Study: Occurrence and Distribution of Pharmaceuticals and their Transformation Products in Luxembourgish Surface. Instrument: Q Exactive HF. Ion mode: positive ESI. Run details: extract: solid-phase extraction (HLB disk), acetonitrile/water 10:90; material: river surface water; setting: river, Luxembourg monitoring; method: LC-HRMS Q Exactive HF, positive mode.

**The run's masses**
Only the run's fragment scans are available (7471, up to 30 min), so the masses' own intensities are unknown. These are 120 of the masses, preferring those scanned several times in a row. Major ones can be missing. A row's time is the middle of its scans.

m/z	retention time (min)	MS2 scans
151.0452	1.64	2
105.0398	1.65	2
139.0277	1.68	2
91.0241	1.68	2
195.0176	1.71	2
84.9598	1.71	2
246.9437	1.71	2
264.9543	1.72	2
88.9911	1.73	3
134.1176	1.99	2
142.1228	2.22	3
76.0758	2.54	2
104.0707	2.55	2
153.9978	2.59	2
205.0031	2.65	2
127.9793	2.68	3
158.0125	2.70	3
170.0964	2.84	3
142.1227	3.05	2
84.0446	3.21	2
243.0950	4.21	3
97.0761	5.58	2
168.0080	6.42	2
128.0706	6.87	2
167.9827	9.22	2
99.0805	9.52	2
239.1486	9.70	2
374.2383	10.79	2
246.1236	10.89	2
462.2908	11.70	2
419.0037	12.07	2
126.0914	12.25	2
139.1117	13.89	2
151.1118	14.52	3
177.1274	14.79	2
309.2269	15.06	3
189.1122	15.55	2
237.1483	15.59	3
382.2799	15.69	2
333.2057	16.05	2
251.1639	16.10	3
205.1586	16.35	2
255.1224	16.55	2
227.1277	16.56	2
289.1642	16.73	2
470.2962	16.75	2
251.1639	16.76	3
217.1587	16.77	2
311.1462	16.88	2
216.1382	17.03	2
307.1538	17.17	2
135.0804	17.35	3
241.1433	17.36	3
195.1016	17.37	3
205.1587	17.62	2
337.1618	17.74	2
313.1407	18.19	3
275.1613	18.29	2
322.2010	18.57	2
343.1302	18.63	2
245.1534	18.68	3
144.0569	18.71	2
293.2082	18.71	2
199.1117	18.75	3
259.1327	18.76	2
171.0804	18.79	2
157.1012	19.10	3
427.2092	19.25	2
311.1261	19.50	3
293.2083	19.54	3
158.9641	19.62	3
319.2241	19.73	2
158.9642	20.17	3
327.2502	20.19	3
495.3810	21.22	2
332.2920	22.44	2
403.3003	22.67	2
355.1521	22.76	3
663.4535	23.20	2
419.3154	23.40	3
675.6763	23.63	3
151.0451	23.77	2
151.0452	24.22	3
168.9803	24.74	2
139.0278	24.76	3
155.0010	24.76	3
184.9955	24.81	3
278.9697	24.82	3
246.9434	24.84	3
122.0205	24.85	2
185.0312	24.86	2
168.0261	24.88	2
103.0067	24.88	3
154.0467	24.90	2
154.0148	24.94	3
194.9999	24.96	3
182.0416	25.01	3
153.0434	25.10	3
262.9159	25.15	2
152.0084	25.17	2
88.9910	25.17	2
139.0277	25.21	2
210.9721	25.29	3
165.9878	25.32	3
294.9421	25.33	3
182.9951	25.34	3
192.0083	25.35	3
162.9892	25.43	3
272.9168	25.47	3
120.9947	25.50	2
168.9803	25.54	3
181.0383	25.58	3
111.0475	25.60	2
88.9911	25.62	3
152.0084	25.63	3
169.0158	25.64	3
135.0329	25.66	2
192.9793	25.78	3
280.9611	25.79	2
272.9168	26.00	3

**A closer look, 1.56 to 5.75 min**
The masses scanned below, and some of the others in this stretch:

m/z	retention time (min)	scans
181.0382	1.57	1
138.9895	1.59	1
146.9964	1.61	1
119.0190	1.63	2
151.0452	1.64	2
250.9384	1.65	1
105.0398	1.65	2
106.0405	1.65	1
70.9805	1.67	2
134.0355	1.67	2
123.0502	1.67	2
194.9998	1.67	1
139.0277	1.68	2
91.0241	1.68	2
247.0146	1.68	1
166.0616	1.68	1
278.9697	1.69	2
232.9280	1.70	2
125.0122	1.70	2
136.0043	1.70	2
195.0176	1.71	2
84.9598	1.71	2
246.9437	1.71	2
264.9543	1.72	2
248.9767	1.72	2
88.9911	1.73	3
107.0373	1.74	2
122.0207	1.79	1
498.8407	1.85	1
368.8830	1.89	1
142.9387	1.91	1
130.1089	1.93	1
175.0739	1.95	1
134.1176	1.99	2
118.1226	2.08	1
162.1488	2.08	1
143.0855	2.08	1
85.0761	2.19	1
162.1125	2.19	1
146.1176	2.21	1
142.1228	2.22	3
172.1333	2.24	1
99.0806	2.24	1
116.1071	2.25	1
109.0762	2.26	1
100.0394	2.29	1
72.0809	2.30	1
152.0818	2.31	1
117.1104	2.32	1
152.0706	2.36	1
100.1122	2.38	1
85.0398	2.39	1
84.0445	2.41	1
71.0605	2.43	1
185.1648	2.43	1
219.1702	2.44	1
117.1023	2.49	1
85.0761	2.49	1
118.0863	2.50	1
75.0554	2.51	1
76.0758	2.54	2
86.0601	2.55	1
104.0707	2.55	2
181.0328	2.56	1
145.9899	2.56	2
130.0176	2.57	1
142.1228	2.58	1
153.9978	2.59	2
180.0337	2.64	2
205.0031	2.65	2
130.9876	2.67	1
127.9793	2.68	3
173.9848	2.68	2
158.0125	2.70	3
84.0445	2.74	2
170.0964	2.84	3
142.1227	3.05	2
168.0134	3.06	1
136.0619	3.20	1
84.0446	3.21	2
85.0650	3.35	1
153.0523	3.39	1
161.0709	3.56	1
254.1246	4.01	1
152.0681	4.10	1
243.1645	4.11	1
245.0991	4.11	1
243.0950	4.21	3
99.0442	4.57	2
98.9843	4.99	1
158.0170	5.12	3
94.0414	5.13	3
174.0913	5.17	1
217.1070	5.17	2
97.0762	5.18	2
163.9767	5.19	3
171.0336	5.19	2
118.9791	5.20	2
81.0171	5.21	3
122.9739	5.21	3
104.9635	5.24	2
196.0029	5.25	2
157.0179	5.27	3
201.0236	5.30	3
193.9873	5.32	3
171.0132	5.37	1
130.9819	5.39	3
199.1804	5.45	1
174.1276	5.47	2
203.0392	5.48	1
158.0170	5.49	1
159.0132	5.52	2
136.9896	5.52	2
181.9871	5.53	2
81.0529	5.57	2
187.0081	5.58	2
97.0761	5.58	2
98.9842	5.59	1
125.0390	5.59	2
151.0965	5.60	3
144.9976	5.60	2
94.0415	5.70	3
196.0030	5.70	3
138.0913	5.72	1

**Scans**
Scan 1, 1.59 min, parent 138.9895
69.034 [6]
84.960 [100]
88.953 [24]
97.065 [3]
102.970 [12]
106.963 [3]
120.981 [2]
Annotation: Likely calcium adduct ion: CaC5H7S+. Estimated probability 0.63.

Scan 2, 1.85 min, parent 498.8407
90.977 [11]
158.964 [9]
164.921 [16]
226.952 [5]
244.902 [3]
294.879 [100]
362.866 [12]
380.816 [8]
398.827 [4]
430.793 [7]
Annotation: Likely inorganic or metal-containing ion. Estimated probability 0.80.

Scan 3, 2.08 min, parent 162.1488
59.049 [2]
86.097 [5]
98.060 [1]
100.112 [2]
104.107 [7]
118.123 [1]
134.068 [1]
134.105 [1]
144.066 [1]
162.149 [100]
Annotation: Composition C8H20NO2+; not identified further. Estimated probability 1.00.
Assigned peaks: 59.049 C3H7O+; 86.097 C5H12N+ (loss of C3H8O2); 100.112 C6H14N+ (loss of C2H6O2); 104.107 C5H14NO+ (loss of C3H6O); 118.123 C6H16NO+ (loss of C2H4O); 162.149 precursor

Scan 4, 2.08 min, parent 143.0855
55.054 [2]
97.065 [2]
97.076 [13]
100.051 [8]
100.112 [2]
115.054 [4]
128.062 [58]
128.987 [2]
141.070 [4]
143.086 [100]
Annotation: Composition C11H11+; not identified further. Estimated probability 1.00.
Assigned peaks: 115.054 C9H7+ (loss of C2H4); 128.062 C10H8+•; 143.086 precursor

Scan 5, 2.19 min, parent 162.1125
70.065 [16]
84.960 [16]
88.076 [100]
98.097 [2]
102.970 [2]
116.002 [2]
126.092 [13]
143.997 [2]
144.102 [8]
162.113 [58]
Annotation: Composition C7H16NO3+; not identified further. Estimated probability 1.00. Likely class: Carboxylic acids and derivatives.
Assigned peaks: 70.065 C4H8N+ (loss of C3H8O3); 88.076 C4H10NO+ (loss of C3H6O2); 126.092 C7H12NO+ (loss of 2 H2O); 144.102 C7H14NO2+ (loss of H2O); 162.113 precursor

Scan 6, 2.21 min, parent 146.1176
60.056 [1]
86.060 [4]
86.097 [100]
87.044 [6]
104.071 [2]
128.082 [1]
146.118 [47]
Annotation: Composition C7H16NO2+; not identified further. Estimated probability 1.00.
Assigned peaks: 86.097 C5H12N+ (loss of C2H4O2); 87.044 C4H7O2+ (loss of C3H9N); 146.118 precursor

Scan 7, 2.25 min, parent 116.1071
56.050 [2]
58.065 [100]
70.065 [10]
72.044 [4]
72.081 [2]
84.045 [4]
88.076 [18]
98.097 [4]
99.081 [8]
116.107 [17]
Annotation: Composition C6H14NO+; not identified further. Estimated probability 1.00.
Assigned peaks: 58.065 C3H8N+ (loss of C3H6O); 70.065 C4H8N+ (loss of C2H6O); 88.076 C4H10NO+ (loss of C2H4); 99.081 C6H11O+ (loss of NH3); 116.107 precursor

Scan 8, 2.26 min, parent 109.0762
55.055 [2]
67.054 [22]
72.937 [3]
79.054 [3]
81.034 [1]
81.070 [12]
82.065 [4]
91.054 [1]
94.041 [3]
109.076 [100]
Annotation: Composition C6H9N2+; not identified further. Estimated probability 1.00.
Assigned peaks: 55.055 C4H7+ (loss of C2H2N2); 67.054 C5H7+ (loss of CH2N2); 82.065 C5H8N+ (loss of HCN); 109.076 precursor

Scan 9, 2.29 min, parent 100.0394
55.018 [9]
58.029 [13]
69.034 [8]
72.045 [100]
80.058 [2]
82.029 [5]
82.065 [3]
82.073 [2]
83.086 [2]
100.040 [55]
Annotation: Likely formula C4H5NO2 ([M+H]+, ion C4H6NO2+). Estimated probability 0.99.
Possible structures for C4H5NO2 [M+H]+ (probability): Succinimide, O=C1CCC(=O)N1 (0.18); 4,5-dihydrooxazin-6-one, O=C1CCC=NO1 (0.03); not listed (0.79)
Assigned peaks: 55.018 C3H3O+ (loss of CH3NO); 58.029 C2H4NO+ (loss of C2H2O); 72.045 C3H6NO+ (loss of CO); 82.029 C4H4NO+ (loss of H2O); 100.040 precursor

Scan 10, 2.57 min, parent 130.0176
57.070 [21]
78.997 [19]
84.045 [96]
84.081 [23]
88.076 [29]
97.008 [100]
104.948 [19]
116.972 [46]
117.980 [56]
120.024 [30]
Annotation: No confident match or formula.

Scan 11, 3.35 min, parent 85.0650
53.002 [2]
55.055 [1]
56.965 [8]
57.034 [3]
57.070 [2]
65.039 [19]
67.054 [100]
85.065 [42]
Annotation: Likely formula C5H8O ([M+H]+, ion C5H9O+). Estimated probability 0.98.
Possible structures for C5H8O [M+H]+ (probability): Cyclopentanone, O=C1CCCC1 (0.33); not listed (0.67)
Assigned peaks: 67.054 C5H7+ (loss of H2O); 85.065 precursor

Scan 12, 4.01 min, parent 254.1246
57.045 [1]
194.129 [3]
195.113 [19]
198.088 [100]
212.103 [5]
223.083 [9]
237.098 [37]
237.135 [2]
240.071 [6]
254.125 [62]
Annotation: Likely formula C10H15N5O3 ([M+H]+, ion C10H16N5O3+). Estimated probability 0.88.
Assigned peaks: 198.088 C8H12N3O3+ (loss of C2H4N2); 212.103 C9H14N3O3+ (loss of CH2N2); 223.083 C9H11N4O3+ (loss of CH5N); 237.098 C10H13N4O3+ (loss of NH3); 254.125 precursor

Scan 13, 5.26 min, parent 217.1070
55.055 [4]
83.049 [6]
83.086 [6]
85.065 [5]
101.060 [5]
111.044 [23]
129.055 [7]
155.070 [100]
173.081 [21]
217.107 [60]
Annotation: Tentatively Lactone G (AA-DEG), O=C1CCCCC(=O)OCCOCCO1 or a related isomer (C10H16O5, [M+H]+). Estimated probability 0.60.
Possible structures for C10H16O5 [M+H]+ (probability): Lactone G (AA-DEG), O=C1CCCCC(=O)OCCOCCO1 (0.46); not listed (0.54)
Assigned peaks: 55.055 C4H7+; 83.049 C5H7O+; 83.086 C6H11+; 85.065 C5H9O+; 101.060 C5H9O2+; 111.044 C6H7O2+; 129.055 C6H9O3+ (loss of C4H8O2); 155.070 C8H11O3+ (loss of C2H6O2); 173.081 C8H13O4+ (loss of C2H4O); 217.107 precursor

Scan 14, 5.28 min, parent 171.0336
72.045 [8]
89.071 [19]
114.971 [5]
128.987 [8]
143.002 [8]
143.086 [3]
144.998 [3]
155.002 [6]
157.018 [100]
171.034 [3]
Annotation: Likely calcium adduct ion: CaC7H10NNa+. Estimated probability 0.72.

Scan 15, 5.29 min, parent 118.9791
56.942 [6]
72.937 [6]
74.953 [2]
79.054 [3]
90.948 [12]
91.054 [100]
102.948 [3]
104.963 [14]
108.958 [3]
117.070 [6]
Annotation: Precursor loses C2H4 to 90.948.

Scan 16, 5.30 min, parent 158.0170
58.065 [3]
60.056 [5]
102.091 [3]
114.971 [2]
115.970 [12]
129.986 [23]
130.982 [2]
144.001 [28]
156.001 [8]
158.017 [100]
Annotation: Likely metal adduct ion. Estimated probability 0.65.

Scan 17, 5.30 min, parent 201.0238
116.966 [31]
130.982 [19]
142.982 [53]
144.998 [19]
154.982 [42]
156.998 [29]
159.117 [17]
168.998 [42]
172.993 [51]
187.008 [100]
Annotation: Precursor loses C2H4 to 172.993, CH4O to 168.998, C2H6O to 154.982.

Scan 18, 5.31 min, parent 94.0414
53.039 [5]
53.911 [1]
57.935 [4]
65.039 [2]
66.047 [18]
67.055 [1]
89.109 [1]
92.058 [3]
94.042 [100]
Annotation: Precursor loses CO to 66.047. Fragments with one fitting formula: 65.039 C5H5+, 53.039 C4H5+.

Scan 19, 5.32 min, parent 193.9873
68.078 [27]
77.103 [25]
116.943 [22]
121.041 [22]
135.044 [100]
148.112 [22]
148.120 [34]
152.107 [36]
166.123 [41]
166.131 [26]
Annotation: No confident match or formula.

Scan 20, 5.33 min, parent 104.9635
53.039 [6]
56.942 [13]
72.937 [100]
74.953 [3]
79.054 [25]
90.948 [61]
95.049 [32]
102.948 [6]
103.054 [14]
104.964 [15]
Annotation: Likely iron adduct ion: FeCH5O2+. Estimated probability 0.97.

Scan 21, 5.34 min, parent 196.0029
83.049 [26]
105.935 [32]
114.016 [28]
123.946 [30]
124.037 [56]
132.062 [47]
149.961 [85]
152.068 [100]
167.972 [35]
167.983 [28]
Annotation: Likely iron adduct ion: FeC4H12O5+. A better scan would help confirm this. Estimated probability 0.95.

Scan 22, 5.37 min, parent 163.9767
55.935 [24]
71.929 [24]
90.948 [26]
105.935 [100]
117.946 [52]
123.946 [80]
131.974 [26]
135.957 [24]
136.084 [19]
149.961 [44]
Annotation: Likely inorganic or metal-containing ion. Estimated probability 0.80.

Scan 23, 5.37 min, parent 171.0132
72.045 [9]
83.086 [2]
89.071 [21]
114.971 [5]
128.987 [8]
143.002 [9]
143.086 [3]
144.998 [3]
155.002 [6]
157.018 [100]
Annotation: Unassigned.

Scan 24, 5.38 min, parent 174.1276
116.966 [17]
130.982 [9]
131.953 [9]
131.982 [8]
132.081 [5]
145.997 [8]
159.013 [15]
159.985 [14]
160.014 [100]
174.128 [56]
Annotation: Tentative composition C12H16N+. This ion alone may not settle the call. Some main peaks are unassigned, so the spectrum may be mixed.

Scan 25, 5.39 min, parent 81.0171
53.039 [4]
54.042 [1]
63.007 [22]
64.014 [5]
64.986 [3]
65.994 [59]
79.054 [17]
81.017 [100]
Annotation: Precursor loses H2O to 63.007.

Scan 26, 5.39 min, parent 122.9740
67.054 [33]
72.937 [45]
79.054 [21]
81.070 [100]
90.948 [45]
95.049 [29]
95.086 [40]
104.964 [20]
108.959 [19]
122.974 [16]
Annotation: Precursor loses H2O to 104.964, CH4O to 90.948.

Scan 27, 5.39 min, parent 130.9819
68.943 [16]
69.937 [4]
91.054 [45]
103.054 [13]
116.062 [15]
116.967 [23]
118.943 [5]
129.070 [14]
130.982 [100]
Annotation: Unassigned.

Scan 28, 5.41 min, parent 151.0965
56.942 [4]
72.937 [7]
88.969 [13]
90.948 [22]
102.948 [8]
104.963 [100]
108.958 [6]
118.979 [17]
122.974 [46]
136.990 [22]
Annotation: Likely formula C6H14O4 ([M+H]+, ion C6H15O4+). Some main peaks are unassigned, so the spectrum may be mixed.

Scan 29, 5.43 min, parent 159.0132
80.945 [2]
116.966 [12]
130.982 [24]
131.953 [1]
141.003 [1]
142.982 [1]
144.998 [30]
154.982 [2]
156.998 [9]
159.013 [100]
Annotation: Likely inorganic or metal-containing ion. A better scan would help confirm this. Estimated probability 0.78.

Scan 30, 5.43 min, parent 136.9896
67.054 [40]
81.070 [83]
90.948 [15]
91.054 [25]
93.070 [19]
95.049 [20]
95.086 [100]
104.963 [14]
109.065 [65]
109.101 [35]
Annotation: Precursor loses CH4O to 104.963, C2H6O to 90.948.

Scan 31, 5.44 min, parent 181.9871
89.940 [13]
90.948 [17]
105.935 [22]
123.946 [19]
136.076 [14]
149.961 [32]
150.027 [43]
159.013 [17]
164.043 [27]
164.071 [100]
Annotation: Likely inorganic or metal-containing ion. Estimated probability 0.80.

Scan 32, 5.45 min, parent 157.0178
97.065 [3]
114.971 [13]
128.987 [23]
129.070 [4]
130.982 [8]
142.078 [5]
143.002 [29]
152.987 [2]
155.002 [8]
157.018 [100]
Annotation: Precursor loses C2H4 to 128.987, C3H6 to 114.971.

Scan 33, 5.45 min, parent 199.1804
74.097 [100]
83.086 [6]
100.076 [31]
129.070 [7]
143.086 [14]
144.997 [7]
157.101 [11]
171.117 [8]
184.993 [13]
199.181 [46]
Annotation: Tentatively 3-cyclohexyl-1,1-diethylurea, CCN(CC)C(=O)NC1CCCCC1 or a related isomer (C11H22N2O, [M+H]+). Estimated probability 0.50.
Possible structures for C11H22N2O [M+H]+ (probability): 3-cyclohexyl-1,1-diethylurea, CCN(CC)C(=O)NC1CCCCC1 (0.28); not listed (0.72)
Assigned peaks: 74.097 C4H12N+; 83.086 C6H11+; 100.076 C5H10NO+ (loss of C6H13N); 199.181 precursor

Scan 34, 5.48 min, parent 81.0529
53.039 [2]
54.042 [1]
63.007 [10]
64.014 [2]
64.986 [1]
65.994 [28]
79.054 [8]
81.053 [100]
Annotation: Tentative composition C5H6N+. What was isolated is the M+1 isotope of that ion.

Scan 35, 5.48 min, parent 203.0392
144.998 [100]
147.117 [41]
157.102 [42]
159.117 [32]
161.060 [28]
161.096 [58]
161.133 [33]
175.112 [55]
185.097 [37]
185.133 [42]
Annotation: No confident match or formula.

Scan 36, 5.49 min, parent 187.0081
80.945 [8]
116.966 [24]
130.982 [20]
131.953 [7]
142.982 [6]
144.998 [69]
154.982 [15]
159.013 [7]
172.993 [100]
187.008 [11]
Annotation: Precursor loses CH4O to 154.982, C2H2O to 144.998.

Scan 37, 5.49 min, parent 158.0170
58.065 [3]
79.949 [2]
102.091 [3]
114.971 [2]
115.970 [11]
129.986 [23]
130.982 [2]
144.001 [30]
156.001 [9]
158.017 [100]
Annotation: Likely metal adduct ion. Estimated probability 0.65.

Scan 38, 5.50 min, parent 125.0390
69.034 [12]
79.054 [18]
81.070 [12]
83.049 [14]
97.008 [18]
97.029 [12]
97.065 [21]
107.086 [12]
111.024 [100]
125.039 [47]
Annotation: Precursor loses C2H4 to 97.008.

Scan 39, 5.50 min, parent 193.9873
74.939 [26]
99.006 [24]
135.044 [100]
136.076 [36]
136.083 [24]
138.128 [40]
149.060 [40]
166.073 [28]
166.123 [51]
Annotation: No annotation.

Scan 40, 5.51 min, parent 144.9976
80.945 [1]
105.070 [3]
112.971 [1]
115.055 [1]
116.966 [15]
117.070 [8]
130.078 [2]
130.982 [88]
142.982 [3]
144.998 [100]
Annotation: Likely inorganic or metal-containing ion. Estimated probability 0.80.

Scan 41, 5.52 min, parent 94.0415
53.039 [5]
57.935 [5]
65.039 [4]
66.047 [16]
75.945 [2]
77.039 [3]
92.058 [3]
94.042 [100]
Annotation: Precursor loses CO to 66.047. Fragments with one fitting formula: 77.039 C6H5+, 65.039 C5H5+, 53.039 C4H5+.

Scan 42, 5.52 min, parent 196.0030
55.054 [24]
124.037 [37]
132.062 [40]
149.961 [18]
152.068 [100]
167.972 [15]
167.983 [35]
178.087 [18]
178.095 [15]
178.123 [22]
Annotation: Likely iron adduct ion: FeC4H12O5+. A better scan would help confirm this. Estimated probability 0.95.

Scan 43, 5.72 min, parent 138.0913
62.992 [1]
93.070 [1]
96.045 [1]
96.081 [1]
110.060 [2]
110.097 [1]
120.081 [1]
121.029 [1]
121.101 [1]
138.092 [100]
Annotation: Composition C8H12NO+; not identified further. Estimated probability 0.95.
Possible structures for C8H11NO [M+H]+ (probability): 2-oxo-1-propylcyclobutane-1-carbonitrile, CCCC1(C#N)CCC1=O (0.12); 4-ethenyl-5-[(Z)-prop-1-enyl]-4,5-dihydro-1,3-oxazole, C=CC1N=COC1C=CC (0.05); 2-azaspiro[4.4]non-3-en-1-one, O=C1NC=CC12CCCC2 (0.04); not listed (0.79)
Assigned peaks: 93.070 C7H9+ (loss of CH3NO); 96.045 C5H6NO+ (loss of C3H6); 96.081 C6H10N+ (loss of C2H2O); 110.060 C6H8NO+ (loss of C2H4); 110.097 C7H12N+ (loss of CO); 120.081 C8H10N+ (loss of H2O); 138.092 precursor

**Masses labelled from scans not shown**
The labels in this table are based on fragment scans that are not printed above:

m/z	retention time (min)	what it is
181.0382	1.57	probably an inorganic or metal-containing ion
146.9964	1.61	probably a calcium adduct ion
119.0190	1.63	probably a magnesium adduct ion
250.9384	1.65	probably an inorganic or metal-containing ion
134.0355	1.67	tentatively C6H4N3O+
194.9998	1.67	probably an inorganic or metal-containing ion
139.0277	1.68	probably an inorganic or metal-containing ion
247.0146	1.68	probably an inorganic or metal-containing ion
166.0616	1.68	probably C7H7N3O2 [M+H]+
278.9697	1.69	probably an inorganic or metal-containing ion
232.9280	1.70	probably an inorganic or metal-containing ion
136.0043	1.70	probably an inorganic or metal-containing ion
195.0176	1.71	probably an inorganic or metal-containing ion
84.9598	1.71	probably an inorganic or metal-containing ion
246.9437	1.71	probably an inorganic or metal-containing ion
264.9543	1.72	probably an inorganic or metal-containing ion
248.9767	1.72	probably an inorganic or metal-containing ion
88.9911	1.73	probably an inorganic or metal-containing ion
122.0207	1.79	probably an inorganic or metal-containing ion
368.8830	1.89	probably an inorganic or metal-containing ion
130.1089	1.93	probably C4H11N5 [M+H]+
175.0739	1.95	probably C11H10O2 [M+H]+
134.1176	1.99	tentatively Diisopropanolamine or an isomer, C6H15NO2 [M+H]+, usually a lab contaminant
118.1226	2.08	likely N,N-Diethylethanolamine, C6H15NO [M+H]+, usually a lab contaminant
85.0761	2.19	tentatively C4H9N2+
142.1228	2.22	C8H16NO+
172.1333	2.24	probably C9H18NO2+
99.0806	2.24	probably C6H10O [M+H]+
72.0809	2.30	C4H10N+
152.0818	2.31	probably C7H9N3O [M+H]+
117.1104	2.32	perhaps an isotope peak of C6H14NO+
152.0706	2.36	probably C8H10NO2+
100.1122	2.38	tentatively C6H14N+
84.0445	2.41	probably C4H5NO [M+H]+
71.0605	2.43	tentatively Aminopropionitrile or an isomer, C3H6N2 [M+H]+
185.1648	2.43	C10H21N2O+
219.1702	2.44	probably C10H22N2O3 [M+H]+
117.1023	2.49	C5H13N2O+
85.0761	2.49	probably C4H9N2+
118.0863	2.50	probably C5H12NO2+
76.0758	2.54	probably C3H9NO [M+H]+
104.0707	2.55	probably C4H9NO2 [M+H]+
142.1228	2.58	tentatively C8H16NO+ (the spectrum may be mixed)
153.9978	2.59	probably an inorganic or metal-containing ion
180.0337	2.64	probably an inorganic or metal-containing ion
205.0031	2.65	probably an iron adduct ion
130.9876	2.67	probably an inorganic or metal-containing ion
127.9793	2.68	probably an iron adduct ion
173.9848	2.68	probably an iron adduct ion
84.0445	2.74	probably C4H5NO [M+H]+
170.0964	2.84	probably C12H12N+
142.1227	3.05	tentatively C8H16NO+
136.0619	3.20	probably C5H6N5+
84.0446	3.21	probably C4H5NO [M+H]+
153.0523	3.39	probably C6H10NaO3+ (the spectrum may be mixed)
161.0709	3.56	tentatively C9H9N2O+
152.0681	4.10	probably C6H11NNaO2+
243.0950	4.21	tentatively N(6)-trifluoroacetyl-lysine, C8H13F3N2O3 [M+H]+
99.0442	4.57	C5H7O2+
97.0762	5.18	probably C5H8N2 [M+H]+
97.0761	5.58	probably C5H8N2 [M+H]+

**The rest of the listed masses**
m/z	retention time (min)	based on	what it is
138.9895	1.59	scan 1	probably a calcium adduct ion
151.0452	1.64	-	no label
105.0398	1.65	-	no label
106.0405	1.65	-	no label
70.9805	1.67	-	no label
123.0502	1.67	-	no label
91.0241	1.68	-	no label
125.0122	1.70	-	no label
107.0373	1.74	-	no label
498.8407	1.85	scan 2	probably an inorganic or metal-containing ion
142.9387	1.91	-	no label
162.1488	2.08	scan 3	C8H20NO2+
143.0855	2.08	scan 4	C11H11+
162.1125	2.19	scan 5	C7H16NO3+
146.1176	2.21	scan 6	C7H16NO2+
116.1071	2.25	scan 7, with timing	probably [M+NH4]+ of the molecule that gives 99.0806 (C6H10O)
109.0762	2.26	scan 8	C6H9N2+
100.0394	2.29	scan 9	probably C4H5NO2 [M+H]+
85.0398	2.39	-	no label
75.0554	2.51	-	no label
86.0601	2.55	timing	probably [M+H-H2O]+ of the molecule that gives 104.0707 (C4H9NO2)
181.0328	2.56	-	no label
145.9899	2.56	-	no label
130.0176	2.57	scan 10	no label
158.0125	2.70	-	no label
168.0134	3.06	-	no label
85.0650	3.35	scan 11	probably C5H8O [M+H]+
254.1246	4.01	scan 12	probably C10H15N5O3 [M+H]+
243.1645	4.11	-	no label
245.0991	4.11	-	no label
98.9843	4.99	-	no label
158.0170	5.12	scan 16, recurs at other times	probably a metal adduct ion (perhaps background, or a peak's tail)
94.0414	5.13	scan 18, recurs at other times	no label (perhaps background, or a peak's tail)
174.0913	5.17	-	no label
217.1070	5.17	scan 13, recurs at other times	tentatively Lactone G (AA-DEG) or an isomer, C10H16O5 [M+H]+, usually a lab contaminant (perhaps background, or a peak's tail)
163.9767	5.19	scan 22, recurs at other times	probably an inorganic or metal-containing ion (perhaps background, or a peak's tail)
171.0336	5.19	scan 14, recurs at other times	probably a calcium adduct ion (perhaps background, or a peak's tail)
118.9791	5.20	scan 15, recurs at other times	no label (perhaps background, or a peak's tail)
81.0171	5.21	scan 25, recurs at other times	no label (perhaps background, or a peak's tail)
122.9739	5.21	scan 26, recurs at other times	no label (perhaps background, or a peak's tail)
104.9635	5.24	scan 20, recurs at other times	probably an iron adduct ion (perhaps background, or a peak's tail)
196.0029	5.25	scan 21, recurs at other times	probably an iron adduct ion (perhaps background, or a peak's tail)
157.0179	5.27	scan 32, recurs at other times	no label (perhaps background, or a peak's tail)
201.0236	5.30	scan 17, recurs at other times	no label (perhaps background, or a peak's tail)
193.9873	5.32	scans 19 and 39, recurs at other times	no label (perhaps background, or a peak's tail)
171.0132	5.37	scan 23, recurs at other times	no label (perhaps background, or a peak's tail)
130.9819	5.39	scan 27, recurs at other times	no label (perhaps background, or a peak's tail)
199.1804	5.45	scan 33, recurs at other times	tentatively 3-cyclohexyl-1,1-diethylurea or an isomer, C11H22N2O [M+H]+ (perhaps background, or a peak's tail)
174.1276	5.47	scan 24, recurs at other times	tentatively C12H16N+ (the spectrum may be mixed) (perhaps background, or a peak's tail)
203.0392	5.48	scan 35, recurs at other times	no label (perhaps background, or a peak's tail)
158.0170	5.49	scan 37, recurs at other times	probably a metal adduct ion (perhaps background, or a peak's tail)
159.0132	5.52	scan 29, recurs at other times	probably an inorganic or metal-containing ion (perhaps background, or a peak's tail)
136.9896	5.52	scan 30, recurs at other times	no label (perhaps background, or a peak's tail)
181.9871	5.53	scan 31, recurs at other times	probably an inorganic or metal-containing ion (perhaps background, or a peak's tail)
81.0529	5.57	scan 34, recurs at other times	perhaps an isotope peak of C5H6N+ (perhaps background, or a peak's tail)
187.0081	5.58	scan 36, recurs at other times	no label (perhaps background, or a peak's tail)
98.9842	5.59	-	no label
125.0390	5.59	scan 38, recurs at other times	no label (perhaps background, or a peak's tail)
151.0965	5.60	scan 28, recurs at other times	probably C6H14O4 [M+H]+ (the spectrum may be mixed) (perhaps background, or a peak's tail)
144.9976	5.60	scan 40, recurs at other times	probably an inorganic or metal-containing ion (perhaps background, or a peak's tail)
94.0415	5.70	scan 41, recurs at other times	no label (perhaps background, or a peak's tail)
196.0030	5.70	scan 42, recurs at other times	probably an iron adduct ion (perhaps background, or a peak's tail)
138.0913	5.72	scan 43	C8H12NO+

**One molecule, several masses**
- At 2.24 min, 2 masses probably come from one molecule, C6H10O: 99.0806 [M+H]+ and 116.1071 [M+NH4]+.
- At 2.55 min, 2 masses probably come from one molecule, C4H9NO2: 104.0707 [M+H]+ and 86.0601 [M+H-H2O]+.